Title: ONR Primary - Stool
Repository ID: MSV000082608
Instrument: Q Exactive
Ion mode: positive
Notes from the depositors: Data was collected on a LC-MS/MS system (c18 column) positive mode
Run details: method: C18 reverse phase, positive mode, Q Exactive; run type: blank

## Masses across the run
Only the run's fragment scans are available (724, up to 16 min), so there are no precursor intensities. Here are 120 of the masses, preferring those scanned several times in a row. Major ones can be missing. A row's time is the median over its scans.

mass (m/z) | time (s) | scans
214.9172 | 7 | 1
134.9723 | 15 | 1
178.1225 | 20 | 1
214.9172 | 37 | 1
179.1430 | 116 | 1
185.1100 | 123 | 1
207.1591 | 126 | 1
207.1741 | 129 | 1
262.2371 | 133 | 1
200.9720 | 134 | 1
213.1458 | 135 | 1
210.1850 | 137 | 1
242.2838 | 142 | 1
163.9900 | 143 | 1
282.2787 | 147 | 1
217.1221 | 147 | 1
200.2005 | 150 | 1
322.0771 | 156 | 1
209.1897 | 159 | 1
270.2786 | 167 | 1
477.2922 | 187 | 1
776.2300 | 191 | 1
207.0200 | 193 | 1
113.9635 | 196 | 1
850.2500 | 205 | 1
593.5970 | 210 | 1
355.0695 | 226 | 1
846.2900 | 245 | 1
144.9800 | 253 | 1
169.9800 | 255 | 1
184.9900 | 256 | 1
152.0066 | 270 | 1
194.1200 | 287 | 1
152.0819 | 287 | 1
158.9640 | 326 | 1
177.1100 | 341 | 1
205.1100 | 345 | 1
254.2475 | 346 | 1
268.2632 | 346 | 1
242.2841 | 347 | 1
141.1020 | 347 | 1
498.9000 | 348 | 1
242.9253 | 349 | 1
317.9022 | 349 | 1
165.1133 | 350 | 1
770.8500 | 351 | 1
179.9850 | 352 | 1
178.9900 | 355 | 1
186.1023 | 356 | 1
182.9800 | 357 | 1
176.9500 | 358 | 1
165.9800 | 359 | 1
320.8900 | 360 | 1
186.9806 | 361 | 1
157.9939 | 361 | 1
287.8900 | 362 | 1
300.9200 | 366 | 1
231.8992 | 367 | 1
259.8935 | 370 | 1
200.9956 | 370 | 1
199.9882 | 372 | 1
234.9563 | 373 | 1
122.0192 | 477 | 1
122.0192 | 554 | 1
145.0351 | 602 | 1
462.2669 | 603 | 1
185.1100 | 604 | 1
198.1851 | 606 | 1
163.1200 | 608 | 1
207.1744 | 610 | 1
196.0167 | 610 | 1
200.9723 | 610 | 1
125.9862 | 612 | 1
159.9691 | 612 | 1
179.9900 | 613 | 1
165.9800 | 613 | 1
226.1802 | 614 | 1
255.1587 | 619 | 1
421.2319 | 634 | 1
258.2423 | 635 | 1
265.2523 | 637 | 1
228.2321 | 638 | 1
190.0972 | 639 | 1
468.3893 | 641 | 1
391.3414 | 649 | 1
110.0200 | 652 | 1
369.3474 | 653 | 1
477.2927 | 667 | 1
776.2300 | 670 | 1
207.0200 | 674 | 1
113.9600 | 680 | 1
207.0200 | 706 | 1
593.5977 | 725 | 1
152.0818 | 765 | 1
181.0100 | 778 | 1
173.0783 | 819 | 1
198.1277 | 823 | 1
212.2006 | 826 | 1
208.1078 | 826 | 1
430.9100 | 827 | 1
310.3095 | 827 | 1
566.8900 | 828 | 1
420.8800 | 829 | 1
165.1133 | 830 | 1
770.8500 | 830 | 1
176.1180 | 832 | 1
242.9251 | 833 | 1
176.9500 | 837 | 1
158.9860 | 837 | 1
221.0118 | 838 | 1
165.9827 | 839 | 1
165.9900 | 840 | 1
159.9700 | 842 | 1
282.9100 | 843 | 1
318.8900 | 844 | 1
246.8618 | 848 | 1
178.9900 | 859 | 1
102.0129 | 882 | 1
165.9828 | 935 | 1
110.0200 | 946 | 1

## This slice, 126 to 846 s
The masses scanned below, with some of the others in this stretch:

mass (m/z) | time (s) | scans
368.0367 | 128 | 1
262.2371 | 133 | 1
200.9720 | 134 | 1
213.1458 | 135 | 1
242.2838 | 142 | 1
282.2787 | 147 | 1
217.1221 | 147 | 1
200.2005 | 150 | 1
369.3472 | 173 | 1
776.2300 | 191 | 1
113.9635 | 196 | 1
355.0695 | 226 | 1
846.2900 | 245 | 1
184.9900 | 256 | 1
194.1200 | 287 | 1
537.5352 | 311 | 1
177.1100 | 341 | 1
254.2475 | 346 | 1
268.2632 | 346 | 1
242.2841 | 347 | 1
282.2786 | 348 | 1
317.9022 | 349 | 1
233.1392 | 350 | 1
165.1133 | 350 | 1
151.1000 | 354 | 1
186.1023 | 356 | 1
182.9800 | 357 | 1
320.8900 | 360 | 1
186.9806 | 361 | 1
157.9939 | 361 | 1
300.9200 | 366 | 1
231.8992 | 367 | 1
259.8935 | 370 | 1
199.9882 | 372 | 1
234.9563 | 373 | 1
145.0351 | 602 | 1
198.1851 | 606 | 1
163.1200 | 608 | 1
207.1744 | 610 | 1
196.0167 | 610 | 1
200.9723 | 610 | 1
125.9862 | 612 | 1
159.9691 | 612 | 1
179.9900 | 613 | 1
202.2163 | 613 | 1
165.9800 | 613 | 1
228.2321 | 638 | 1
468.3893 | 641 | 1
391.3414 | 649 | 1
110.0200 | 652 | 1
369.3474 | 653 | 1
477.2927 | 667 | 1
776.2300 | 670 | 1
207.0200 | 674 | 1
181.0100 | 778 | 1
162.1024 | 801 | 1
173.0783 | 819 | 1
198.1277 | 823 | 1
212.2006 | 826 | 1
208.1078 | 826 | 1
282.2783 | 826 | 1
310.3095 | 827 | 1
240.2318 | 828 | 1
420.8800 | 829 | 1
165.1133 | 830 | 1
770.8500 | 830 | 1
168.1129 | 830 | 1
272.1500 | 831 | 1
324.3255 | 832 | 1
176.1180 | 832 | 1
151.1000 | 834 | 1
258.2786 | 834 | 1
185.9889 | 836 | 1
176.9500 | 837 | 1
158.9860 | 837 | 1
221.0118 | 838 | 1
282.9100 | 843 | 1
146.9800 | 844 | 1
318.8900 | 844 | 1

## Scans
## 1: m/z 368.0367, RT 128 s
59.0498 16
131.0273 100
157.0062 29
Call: Likely formula C14H13N3O5S2 ([M+H]+, ion C14H14N3O5S2+).
Peaks: 157.0062: C5H5N2O2S+ | 131.0273: C4H7N2OS+ | 59.0498: C3H7O+
Chance of each structure for C14H13N3O5S2 [M+H]+: 5'-hydroxymethyl-5'-desmethylmeloxicam, CN1C(C(=O)Nc2ncc(CO)s2)=C(O)c2ccccc2S1(=O)=O, p=42% | CN1C(C(=O)Nc2ncc(CO)s2)C(=O)c2ccccc2S1(=O)=O (in silico), p=5% | COC1=C(C(=O)Nc2ncc(CO)s2)NS(=O)(=O)c2ccccc21 (in silico), p=3% | not listed, p=50%

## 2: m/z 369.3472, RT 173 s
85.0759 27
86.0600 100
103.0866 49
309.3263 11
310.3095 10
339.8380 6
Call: Likely formula C22H44N2O2 ([M+H]+, ion C22H45N2O2+).
Peaks: 310.3095: C20H40NO+ (loss of C2H5NO) | 309.3263: C20H41N2+ (loss of C2H4O2) | 103.0866: C4H11N2O+ | 86.0600: C4H8NO+ | 85.0759: C4H9N2+
Chance of each structure for C22H44N2O2 [M+H]+: CCCCCCCCCCCCCCCCCC(=O)NCCNC(C)=O (in silico), p=17% | not listed, p=83%

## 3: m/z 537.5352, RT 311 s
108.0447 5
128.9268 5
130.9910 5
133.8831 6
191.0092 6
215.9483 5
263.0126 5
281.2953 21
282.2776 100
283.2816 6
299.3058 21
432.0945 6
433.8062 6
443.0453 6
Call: Likely formula C34H68N2O2 ([M+H]+, ion C34H69N2O2+).
Peaks: 299.3058: C18H39N2O+ | 282.2776: C18H36NO+ | 281.2953: C18H37N2+ | 108.0447: C6H6NO+
Chance of each structure for C34H68N2O2 [M+H]+: N-[2-(hexadecanoylamino)ethyl]hexadecanamide, CCCCCCCCCCCCCCCC(=O)NCCNC(=O)CCCCCCCCCCCCCCC, p=44% | not listed, p=56%

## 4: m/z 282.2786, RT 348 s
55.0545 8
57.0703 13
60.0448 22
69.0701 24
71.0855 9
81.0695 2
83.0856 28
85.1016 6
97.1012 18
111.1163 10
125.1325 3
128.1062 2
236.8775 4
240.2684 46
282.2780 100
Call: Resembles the [M+H-H2O]+ spectrum of N-(10-hydroxy-10-methylundecyl)acetamide (CC(=O)NCCCCCCCCCC(C)(C)O, m/z 226.2165); the precursor differs by +C4H8. That gives C18H36NO+. The scaffold is a hypothesis.
Peaks: 282.2780: C18H36NO+ precursor | 240.2684: C16H34N+ (loss of C2H2O) | 128.1062: C7H14NO+ (loss of C11H22) | 125.1325: C9H17+ (loss of C9H19NO) | 111.1163: C8H15+ (loss of C10H21NO) | 97.1012: C7H13+ (loss of C11H23NO) | 85.1016: C6H13+ (loss of C12H23NO) | 83.0856: C6H11+ (loss of C12H25NO) | 71.0855: C5H11+ | 69.0701: C5H9+ | 60.0448: C2H6NO+ | 57.0703: C4H9+ | 55.0545: C4H7+

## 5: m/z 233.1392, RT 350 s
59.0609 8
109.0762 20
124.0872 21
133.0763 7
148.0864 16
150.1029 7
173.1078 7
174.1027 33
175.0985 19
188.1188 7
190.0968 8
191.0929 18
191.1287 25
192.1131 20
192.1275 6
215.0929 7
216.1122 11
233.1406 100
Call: Best ion formula, uncertain: C12H17N4O+.
Peaks: 233.1406: C12H17N4O+ precursor | 216.1122: C12H14N3O+ (loss of NH3) | 192.1131: C10H14N3O+ (loss of C2H3N) | 191.1287: C10H15N4+ (loss of C2H2O) | 191.0929: C9H11N4O+ (loss of C3H6) | 190.0968: C10H12N3O+ (loss of C2H5N) | 188.1188: C11H14N3+ (loss of CH3NO) | 175.0985: C9H11N4+ (loss of C3H6O) | 174.1027: C10H12N3+ (loss of C2H5NO) | 173.1078: C11H13N2+ (loss of CH4N2O) | 150.1029: C8H12N3+ (loss of C4H5NO) | 148.0864: C8H10N3+ (loss of C4H7NO) | 133.0763: C8H9N2+ (loss of C4H8N2O) | 124.0872: C6H10N3+ (loss of C6H7NO) | 109.0762: C6H9N2+ (loss of C6H8N2O) | 59.0609: C2H7N2+ (loss of C10H10N2O)

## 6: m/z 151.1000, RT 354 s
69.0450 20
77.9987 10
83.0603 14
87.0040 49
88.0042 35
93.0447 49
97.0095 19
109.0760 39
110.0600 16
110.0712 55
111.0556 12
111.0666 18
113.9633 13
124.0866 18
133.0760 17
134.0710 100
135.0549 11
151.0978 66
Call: Best ion formula, uncertain: C7H11N4+.
Peaks: 151.0978: C7H11N4+ precursor | 134.0710: C7H8N3+ (loss of NH3) | 124.0866: C6H10N3+ (loss of HCN) | 111.0666: C4H7N4+ (loss of C3H4) | 110.0712: C5H8N3+ (loss of C2H3N) | 109.0760: C6H9N2+ (loss of CH2N2) | 93.0447: C5H5N2+ (loss of C2H6N2) | 83.0603: C4H7N2+ (loss of C3H4N2) | 69.0450: C3H5N2+ (loss of C4H6N2)

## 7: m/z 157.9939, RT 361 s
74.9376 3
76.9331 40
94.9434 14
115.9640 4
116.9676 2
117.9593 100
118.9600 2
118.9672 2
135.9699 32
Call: Likely inorganic or metal-containing ion.

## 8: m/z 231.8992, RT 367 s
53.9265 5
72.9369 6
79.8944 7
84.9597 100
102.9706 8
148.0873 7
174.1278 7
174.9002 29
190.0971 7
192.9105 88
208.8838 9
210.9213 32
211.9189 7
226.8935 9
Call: Likely inorganic or metal-containing ion.

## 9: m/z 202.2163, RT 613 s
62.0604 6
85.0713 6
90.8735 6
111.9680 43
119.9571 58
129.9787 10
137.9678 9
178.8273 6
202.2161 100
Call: Likely inorganic or metal-containing ion.

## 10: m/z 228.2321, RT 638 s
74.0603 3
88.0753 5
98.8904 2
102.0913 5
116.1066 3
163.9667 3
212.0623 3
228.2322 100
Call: [M+H]+ of C14H29NO; a weak lead is Tetradecanamide, CCCCCCCCCCCCCC(N)=O or something close to it.
Peaks: 228.2322: C14H30NO+ precursor | 116.1066: C6H14NO+ (loss of C8H16) | 102.0913: C5H12NO+ (loss of C9H18) | 88.0753: C4H10NO+ (loss of C10H20) | 74.0603: C3H8NO+ (loss of C11H22)

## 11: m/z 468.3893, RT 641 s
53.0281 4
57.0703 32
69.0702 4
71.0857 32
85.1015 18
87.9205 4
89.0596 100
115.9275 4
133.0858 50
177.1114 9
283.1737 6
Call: Likely formula C24H50O7 ([M+NH4]+, ion C24H54NO7+).
Peaks: 283.1737: C12H27O7+ (loss of C12H27N) | 85.1015: C6H13+ | 71.0857: C5H11+ | 57.0703: C4H9+
Chance of each structure for C24H50O7 [M+NH4]+: Hexaethylene glycol monododecyl ether, CCCCCCCCCCCCOCCOCCOCCOCCOCCOCCO, p=55% | not listed, p=45%

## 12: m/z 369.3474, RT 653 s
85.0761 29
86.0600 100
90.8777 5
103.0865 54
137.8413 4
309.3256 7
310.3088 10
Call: Likely formula C22H44N2O2 ([M+H]+, ion C22H45N2O2+).
Peaks: 310.3088: C20H40NO+ (loss of C2H5NO) | 309.3256: C20H41N2+ (loss of C2H4O2) | 103.0865: C4H11N2O+ | 86.0600: C4H8NO+ | 85.0761: C4H9N2+
Chance of each structure for C22H44N2O2 [M+H]+: CCCCCCCCCCCCCCCCCC(=O)NCCNC(C)=O (in silico), p=17% | not listed, p=83%

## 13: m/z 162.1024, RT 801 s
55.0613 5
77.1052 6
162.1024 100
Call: The ion is C9H12N3+. A better scan would help confirm this.

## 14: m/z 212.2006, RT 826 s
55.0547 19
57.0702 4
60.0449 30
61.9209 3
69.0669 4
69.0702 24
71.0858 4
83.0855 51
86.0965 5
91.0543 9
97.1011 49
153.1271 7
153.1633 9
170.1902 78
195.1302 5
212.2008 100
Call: The ion is C13H26NO+.
Peaks: 212.2008: C13H26NO+ precursor | 170.1902: C11H24N+ (loss of C2H2O) | 153.1633: C11H21+ (loss of C2H5NO) | 153.1271: C10H17O+ (loss of C3H9N) | 97.1011: C7H13+ (loss of C6H13NO) | 91.0543: C7H7+ | 86.0965: C5H12N+ (loss of C8H14O) | 83.0855: C6H11+ (loss of C7H15NO) | 71.0858: C5H11+ (loss of C8H15NO) | 69.0702: C5H9+ (loss of C8H17NO) | 60.0449: C2H6NO+ (loss of C11H20) | 57.0702: C4H9+ (loss of C9H17NO) | 55.0547: C4H7+ (loss of C9H19NO)

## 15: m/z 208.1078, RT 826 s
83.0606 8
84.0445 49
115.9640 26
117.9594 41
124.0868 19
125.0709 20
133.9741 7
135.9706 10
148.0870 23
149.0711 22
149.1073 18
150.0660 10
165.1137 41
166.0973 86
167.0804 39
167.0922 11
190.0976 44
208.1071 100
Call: The ion is C10H14N3O2+.
Peaks: 208.1071: C10H14N3O2+ precursor | 190.0976: C10H12N3O+ (loss of H2O) | 167.0804: C8H11N2O2+ (loss of C2H3N) | 166.0973: C8H12N3O+ (loss of C2H2O) | 150.0660: C7H8N3O+ (loss of C3H6O) | 149.1073: C9H13N2+ (loss of CHNO2) | 149.0711: C8H9N2O+ (loss of C2H5NO) | 148.0870: C8H10N3+ (loss of C2H4O2) | 125.0709: C6H9N2O+ (loss of C4H5NO) | 124.0868: C6H10N3+ (loss of C4H4O2) | 84.0445: C4H6NO+ (loss of C6H8N2O) | 83.0606: C4H7N2+ (loss of C6H7NO2)

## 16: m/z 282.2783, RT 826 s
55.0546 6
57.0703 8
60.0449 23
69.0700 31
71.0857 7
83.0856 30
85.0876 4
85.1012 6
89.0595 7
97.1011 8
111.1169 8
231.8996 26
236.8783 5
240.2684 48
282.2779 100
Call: The ion is C18H36NO+.
Peaks: 282.2779: C18H36NO+ precursor | 240.2684: C16H34N+ (loss of C2H2O) | 111.1169: C8H15+ (loss of C10H21NO) | 97.1011: C7H13+ (loss of C11H23NO) | 85.1012: C6H13+ (loss of C12H23NO) | 83.0856: C6H11+ (loss of C12H25NO) | 71.0857: C5H11+ | 69.0700: C5H9+ | 60.0449: C2H6NO+ | 57.0703: C4H9+ | 55.0546: C4H7+
Chance of each structure: N-[(E)-hexadec-2-enyl]acetamide, CCCCCCCCCCCCCC=CCNC(C)=O as [M+H]+, p=26% | N-[(2S,3R)-3-hydroxyhexadecan-2-yl]acetamide, CCCCCCCCCCCCCC(O)C(C)NC(C)=O as [M+H-H2O]+, p=8% | not listed, p=66%

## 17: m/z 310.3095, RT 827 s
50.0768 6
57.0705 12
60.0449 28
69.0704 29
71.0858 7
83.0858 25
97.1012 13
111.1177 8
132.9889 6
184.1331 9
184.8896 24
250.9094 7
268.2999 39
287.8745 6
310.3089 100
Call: The ion is C20H40NO+.
Peaks: 310.3089: C20H40NO+ precursor | 268.2999: C18H38N+ (loss of C2H2O) | 111.1177: C8H15+ (loss of C12H25NO) | 97.1012: C7H13+ | 83.0858: C6H11+ | 71.0858: C5H11+ | 69.0704: C5H9+ | 60.0449: C2H6NO+ | 57.0705: C4H9+

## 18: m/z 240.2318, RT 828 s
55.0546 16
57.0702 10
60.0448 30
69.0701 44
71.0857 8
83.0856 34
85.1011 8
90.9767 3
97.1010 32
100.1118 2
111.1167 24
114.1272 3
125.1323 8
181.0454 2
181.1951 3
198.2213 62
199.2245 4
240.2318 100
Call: The ion is C15H30NO+.
Peaks: 240.2318: C15H30NO+ precursor | 198.2213: C13H28N+ (loss of C2H2O) | 181.1951: C13H25+ (loss of C2H5NO) | 125.1323: C9H17+ (loss of C6H13NO) | 114.1272: C7H16N+ (loss of C8H14O) | 111.1167: C8H15+ (loss of C7H15NO) | 97.1010: C7H13+ (loss of C8H17NO) | 85.1011: C6H13+ (loss of C9H17NO) | 83.0856: C6H11+ (loss of C9H19NO) | 71.0857: C5H11+ (loss of C10H19NO) | 69.0701: C5H9+ (loss of C10H21NO) | 60.0448: C2H6NO+ (loss of C13H24) | 57.0702: C4H9+ (loss of C11H21NO) | 55.0546: C4H7+ (loss of C11H23NO)

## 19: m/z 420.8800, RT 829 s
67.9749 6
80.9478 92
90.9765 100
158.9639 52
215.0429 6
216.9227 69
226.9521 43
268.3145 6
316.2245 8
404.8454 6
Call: Likely inorganic or metal-containing ion.

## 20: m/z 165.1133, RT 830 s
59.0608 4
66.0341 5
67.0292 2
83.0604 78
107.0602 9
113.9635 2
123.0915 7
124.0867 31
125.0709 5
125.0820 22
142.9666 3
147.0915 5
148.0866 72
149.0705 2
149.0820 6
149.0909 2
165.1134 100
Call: The ion is C8H13N4+.
Peaks: 165.1134: C8H13N4+ precursor | 149.0820: C7H9N4+ (loss of CH4) | 148.0866: C8H10N3+ (loss of NH3) | 125.0820: C5H9N4+ (loss of C3H4) | 124.0867: C6H10N3+ (loss of C2H3N) | 123.0915: C7H11N2+ (loss of CH2N2) | 107.0602: C6H7N2+ (loss of C2H6N2) | 83.0604: C4H7N2+ (loss of C4H6N2) | 66.0341: C4H4N+ (loss of C4H9N3) | 59.0608: C2H7N2+ (loss of C6H6N2)

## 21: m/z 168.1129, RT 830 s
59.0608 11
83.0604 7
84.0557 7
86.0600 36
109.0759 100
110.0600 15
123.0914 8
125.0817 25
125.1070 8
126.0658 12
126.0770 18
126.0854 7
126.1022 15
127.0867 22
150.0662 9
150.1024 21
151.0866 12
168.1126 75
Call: Likely formula C8H13N3O ([M+H]+, ion C8H14N3O+).
Peaks: 168.1126: C8H14N3O+ precursor | 151.0866: C8H11N2O+ (loss of NH3) | 150.1024: C8H12N3+ (loss of H2O) | 127.0867: C6H11N2O+ (loss of C2H3N) | 126.1022: C6H12N3+ (loss of C2H2O) | 126.0658: C5H8N3O+ (loss of C3H6) | 125.1070: C7H13N2+ (loss of HNCO) | 123.0914: C7H11N2+ (loss of CH3NO) | 110.0600: C6H8NO+ (loss of C2H6N2) | 109.0759: C6H9N2+ (loss of C2H5NO) | 86.0600: C4H8NO+ (loss of C4H6N2) | 84.0557: C3H6N3+ (loss of C5H8O) | 83.0604: C4H7N2+ (loss of C4H7NO) | 59.0608: C2H7N2+ (loss of C6H7NO)

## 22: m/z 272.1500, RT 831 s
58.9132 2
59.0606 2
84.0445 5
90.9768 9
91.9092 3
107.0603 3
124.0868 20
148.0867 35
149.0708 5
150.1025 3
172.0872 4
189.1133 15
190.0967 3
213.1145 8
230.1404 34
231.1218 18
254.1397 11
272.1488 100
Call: The ion is C14H18N5O+. Another ion of the same compound would help confirm this.
Peaks: 272.1488: C14H18N5O+ precursor | 254.1397: C14H16N5+ (loss of H2O) | 230.1404: C12H16N5+ (loss of C2H2O) | 190.0967: C10H12N3O+ (loss of C4H6N2) | 189.1133: C10H13N4+ (loss of C4H5NO) | 172.0872: C10H10N3+ (loss of C4H8N2O) | 150.1025: C8H12N3+ (loss of C6H6N2O) | 149.0708: C8H9N2O+ (loss of C6H9N3) | 148.0867: C8H10N3+ (loss of C6H8N2O) | 124.0868: C6H10N3+ (loss of C8H8N2O) | 107.0603: C6H7N2+ (loss of C8H11N3O) | 84.0445: C4H6NO+ (loss of C10H12N4) | 59.0606: C2H7N2+

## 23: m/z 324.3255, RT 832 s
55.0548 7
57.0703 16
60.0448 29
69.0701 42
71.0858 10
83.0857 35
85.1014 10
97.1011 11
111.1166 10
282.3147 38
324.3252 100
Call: The ion is C21H42NO+.
Peaks: 324.3252: C21H42NO+ precursor | 282.3147: C19H40N+ (loss of C2H2O) | 111.1166: C8H15+ | 97.1011: C7H13+ | 85.1014: C6H13+ | 83.0857: C6H11+ | 71.0858: C5H11+ | 69.0701: C5H9+ | 60.0448: C2H6NO+ | 57.0703: C4H9+ | 55.0548: C4H7+

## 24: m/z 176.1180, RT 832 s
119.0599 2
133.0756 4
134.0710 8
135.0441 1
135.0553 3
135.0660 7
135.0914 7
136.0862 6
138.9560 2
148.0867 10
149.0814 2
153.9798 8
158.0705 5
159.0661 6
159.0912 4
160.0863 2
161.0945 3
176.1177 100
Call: The ion is C10H14N3+.
Peaks: 176.1177: C10H14N3+ precursor | 161.0945: C9H11N3+• | 160.0863: C9H10N3+ (loss of CH4) | 159.0912: C10H11N2+ (loss of NH3) | 148.0867: C8H10N3+ (loss of C2H4) | 136.0862: C7H10N3+ (loss of C3H4) | 135.0914: C8H11N2+ (loss of C2H3N) | 134.0710: C7H8N3+ (loss of C3H6) | 133.0756: C8H9N2+ (loss of C2H5N) | 119.0599: C7H7N2+ (loss of C3H7N)

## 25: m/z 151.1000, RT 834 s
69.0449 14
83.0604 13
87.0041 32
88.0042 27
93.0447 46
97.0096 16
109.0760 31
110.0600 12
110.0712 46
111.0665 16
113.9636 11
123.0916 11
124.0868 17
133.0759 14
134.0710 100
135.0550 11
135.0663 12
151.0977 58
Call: The ion is C7H11N4+.
Peaks: 151.0977: C7H11N4+ precursor | 135.0663: C6H7N4+ (loss of CH4) | 134.0710: C7H8N3+ (loss of NH3) | 124.0868: C6H10N3+ (loss of HCN) | 111.0665: C4H7N4+ (loss of C3H4) | 110.0712: C5H8N3+ (loss of C2H3N) | 109.0760: C6H9N2+ (loss of CH2N2) | 93.0447: C5H5N2+ (loss of C2H6N2) | 83.0604: C4H7N2+ (loss of C3H4N2) | 69.0449: C3H5N2+ (loss of C4H6N2)

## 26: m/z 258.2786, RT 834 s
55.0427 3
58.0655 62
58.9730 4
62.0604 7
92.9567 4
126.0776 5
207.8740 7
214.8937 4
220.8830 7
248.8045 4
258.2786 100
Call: The ion is C16H36NO+.
Peaks: 258.2786: C16H36NO+ precursor | 62.0604: C2H8NO+ (loss of C14H28) | 58.0655: C3H8N+

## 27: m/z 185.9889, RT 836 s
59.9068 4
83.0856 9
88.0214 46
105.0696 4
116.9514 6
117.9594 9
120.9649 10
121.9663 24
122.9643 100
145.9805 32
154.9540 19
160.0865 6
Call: Likely inorganic or metal-containing ion.

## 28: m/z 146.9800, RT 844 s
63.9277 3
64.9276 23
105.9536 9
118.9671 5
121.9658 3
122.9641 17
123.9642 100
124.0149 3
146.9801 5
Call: Likely inorganic or metal-containing ion.

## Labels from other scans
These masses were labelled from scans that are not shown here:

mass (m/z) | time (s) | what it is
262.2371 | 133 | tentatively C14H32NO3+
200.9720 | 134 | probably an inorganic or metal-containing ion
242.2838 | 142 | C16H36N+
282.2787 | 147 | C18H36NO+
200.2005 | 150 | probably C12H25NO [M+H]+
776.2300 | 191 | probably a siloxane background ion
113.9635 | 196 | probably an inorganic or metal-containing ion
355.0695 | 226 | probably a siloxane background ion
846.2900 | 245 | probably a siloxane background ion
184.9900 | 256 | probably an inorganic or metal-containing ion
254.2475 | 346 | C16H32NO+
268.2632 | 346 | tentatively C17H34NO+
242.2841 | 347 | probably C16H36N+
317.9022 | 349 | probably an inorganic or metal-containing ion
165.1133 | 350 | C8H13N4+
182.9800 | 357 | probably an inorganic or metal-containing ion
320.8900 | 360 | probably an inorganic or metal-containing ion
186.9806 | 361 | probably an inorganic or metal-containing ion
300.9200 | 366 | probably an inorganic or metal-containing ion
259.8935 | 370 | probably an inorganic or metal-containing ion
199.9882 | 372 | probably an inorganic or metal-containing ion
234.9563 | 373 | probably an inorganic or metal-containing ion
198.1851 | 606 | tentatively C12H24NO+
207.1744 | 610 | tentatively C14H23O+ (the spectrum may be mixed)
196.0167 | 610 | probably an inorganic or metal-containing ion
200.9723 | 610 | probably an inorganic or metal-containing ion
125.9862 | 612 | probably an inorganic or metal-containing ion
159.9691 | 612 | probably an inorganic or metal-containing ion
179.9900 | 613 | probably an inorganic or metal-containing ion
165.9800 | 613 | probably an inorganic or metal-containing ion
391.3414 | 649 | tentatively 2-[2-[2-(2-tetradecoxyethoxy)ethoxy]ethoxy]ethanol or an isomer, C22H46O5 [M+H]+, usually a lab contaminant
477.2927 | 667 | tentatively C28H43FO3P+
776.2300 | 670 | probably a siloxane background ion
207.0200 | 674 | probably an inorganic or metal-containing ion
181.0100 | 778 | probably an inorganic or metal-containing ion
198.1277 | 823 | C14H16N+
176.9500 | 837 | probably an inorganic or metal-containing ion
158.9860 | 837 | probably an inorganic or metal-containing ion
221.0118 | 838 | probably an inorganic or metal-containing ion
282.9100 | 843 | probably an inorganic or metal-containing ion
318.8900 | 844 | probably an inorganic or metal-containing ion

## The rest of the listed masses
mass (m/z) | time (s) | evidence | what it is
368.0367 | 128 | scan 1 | probably C14H13N3O5S2 [M+H]+
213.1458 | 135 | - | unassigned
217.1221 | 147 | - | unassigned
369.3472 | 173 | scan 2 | probably C22H44N2O2 [M+H]+
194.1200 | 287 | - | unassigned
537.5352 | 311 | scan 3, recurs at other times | probably C34H68N2O2 [M+H]+ (perhaps background, or a peak's tail)
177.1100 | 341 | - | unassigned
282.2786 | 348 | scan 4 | C18H36NO+
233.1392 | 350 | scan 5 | tentatively C12H17N4O+
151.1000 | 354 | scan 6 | tentatively C7H11N4+
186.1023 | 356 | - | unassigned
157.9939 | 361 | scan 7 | probably an inorganic or metal-containing ion
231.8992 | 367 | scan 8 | probably an inorganic or metal-containing ion
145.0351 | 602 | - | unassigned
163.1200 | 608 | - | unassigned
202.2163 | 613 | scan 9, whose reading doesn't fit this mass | unassigned
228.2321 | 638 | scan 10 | tentatively Tetradecanamide or an isomer, C14H29NO [M+H]+, usually a lab contaminant
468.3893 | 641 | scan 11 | probably C24H50O7 [M+NH4]+
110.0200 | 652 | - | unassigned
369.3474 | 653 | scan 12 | probably C22H44N2O2 [M+H]+
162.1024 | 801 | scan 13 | probably C9H12N3+
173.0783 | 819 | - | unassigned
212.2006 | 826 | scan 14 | C13H26NO+
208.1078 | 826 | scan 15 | C10H14N3O2+
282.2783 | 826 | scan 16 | C18H36NO+
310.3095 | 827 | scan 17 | C20H40NO+
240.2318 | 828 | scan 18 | C15H30NO+
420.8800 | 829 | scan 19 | probably an inorganic or metal-containing ion
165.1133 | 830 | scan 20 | C8H13N4+
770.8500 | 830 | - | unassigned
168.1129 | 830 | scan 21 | probably C8H13N3O [M+H]+
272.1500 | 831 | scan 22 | probably C14H18N5O+
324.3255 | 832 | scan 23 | C21H42NO+
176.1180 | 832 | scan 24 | C10H14N3+
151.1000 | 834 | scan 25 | C7H11N4+
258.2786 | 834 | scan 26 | C16H36NO+
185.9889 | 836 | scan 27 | probably an inorganic or metal-containing ion
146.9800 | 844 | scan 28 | probably an inorganic or metal-containing ion